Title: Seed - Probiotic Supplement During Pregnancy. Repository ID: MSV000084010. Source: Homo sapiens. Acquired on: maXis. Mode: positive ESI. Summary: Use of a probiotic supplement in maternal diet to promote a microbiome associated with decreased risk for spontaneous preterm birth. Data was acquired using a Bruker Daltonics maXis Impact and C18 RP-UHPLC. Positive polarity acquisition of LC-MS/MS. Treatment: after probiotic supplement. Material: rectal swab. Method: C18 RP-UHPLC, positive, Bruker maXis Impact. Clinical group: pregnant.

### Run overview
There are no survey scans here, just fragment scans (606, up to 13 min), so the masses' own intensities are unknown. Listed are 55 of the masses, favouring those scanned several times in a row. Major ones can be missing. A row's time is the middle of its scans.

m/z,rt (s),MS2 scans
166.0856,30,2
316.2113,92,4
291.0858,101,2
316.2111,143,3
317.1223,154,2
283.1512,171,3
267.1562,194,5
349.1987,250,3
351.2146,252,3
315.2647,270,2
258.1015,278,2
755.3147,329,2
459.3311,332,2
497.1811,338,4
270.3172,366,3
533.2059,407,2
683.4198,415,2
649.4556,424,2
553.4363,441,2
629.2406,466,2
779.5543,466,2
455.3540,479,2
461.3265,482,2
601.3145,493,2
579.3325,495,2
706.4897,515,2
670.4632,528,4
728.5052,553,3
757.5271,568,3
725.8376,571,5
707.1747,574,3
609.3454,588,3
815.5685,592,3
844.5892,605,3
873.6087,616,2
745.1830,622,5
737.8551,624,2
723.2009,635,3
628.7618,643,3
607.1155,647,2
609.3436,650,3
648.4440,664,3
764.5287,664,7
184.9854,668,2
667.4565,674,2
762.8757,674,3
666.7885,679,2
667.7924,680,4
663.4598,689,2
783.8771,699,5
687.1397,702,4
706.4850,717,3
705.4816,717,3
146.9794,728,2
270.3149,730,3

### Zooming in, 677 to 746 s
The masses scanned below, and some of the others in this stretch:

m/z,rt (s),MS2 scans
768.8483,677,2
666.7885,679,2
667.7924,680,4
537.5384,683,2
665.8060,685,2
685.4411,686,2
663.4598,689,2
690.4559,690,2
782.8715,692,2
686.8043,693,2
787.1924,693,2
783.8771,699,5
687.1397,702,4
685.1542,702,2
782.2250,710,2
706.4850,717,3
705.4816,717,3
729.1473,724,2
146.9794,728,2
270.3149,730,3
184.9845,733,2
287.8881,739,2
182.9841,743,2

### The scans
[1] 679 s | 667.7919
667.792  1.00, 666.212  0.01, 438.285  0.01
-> Reads as inorganic or metal-containing ion. A better scan would help confirm this. (p = 0.55)

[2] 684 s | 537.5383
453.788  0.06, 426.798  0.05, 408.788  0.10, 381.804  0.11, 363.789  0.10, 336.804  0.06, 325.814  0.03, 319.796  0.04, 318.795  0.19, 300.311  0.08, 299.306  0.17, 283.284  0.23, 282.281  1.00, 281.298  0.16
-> Tentatively N-[2-(hexadecanoylamino)ethyl]hexadecanamide, CCCCCCCCCCCCCCCC(=O)NCCNC(=O)CCCCCCCCCCCCCCC or a related isomer (C34H68N2O2, [M+H]+). (p = 0.65). Class: Fatty Acyls.
Annotated peaks: 299.306 C18H39N2O+ | 282.281 C18H36NO+ | 281.298 C18H37N2+

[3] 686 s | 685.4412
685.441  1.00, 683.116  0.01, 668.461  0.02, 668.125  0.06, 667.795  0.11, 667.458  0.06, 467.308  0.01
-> Best ion formula, uncertain: C42H63NaO4P+. This ion alone may not settle the call.

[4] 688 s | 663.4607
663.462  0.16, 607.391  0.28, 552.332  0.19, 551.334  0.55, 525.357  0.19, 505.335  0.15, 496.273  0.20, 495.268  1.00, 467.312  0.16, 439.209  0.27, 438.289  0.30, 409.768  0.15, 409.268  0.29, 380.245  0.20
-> Ion C42H64O4P+, likely [M+H]+ of C42H63O4P; structure open. (p = 0.81). Class: Organic phosphoric acids and derivatives.
Annotated peaks: 663.462 precursor | 607.391 C38H56O4P+ | 551.334 C34H48O4P+ | 495.268 C30H40O4P+ | 439.209 C26H32O4P+
Chance of each structure for C42H63O4P [M+H]+: Tris(2,4-di-tert-butylphenyl)phosphate, CC(C)(C)c1ccc(OP(=O)(Oc2ccc(C(C)(C)C)cc2C(C)(C)C)Oc2ccc(C(C)(C)C)cc2C(C)(C)C)c(C(C)(C)C)c1 (0.43) | tris(2,6-ditert-butylphenyl) phosphate, CC(C)(C)c1cccc(C(C)(C)C)c1OP(=O)(Oc1c(C(C)(C)C)cccc1C(C)(C)C)Oc1c(C(C)(C)C)cccc1C(C)(C)C (0.03) | other (0.54)

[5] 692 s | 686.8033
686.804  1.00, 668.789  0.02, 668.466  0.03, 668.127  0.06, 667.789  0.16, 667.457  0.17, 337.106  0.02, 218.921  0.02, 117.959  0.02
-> Reads as inorganic or metal-containing ion. A better scan would help confirm this. (p = 0.62)

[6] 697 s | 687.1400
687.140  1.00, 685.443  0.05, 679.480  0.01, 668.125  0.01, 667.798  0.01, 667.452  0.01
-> Reads as inorganic or metal-containing ion. A better scan would help confirm this. (p = 0.70)

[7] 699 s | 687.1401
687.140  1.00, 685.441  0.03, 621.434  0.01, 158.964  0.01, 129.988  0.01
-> Reads as inorganic or metal-containing ion. A better scan would help confirm this. (p = 0.78)

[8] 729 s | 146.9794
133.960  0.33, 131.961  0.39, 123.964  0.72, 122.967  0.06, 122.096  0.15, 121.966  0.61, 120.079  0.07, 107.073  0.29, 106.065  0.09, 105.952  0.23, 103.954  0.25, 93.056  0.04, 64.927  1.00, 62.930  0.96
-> Reads as inorganic or metal-containing ion. (p = 0.80)

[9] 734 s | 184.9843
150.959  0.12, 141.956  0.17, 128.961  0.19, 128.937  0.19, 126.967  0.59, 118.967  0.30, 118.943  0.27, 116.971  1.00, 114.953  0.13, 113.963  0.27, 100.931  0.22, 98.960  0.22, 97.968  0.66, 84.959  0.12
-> Reads as inorganic or metal-containing ion. A better scan would help confirm this. (p = 0.77)

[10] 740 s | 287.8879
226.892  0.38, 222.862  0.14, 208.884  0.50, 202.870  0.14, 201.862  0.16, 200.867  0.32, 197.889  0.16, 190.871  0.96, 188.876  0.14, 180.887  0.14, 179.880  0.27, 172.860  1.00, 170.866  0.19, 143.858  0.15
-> Reads as inorganic or metal-containing ion. (p = 0.80)

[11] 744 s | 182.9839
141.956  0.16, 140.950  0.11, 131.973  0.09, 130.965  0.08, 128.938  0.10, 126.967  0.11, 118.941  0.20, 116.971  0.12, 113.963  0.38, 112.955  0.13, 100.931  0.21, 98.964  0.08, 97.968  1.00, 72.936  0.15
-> Reads as inorganic or metal-containing ion. (p = 0.80)

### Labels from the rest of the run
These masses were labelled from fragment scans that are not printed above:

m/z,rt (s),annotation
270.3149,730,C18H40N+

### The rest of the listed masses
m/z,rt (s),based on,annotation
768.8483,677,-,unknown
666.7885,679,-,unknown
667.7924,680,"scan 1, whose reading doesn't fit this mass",unknown
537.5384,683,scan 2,"tentatively N-[2-(hexadecanoylamino)ethyl]hexadecanamide or an isomer, C34H68N2O2 [M+H]+, usually a lab contaminant"
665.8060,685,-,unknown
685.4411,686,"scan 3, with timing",probably [M+Na]+ of the molecule that gives 663.4598 (C42H63O4P)
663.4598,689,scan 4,probably C42H63O4P [M+H]+
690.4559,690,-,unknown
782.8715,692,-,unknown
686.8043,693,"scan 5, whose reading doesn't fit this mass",unknown
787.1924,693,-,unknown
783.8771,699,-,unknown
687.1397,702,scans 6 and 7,probably an inorganic or metal-containing ion
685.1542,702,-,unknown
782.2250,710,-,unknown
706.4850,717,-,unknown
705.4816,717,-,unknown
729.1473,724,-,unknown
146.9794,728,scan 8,probably an inorganic or metal-containing ion
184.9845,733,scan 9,probably an inorganic or metal-containing ion
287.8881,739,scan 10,probably an inorganic or metal-containing ion
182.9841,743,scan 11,probably an inorganic or metal-containing ion

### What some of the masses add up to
- At 689 s, 2 masses probably come from one molecule, C42H63O4P: 663.4598 [M+H]+ and 685.4411 [M+Na]+.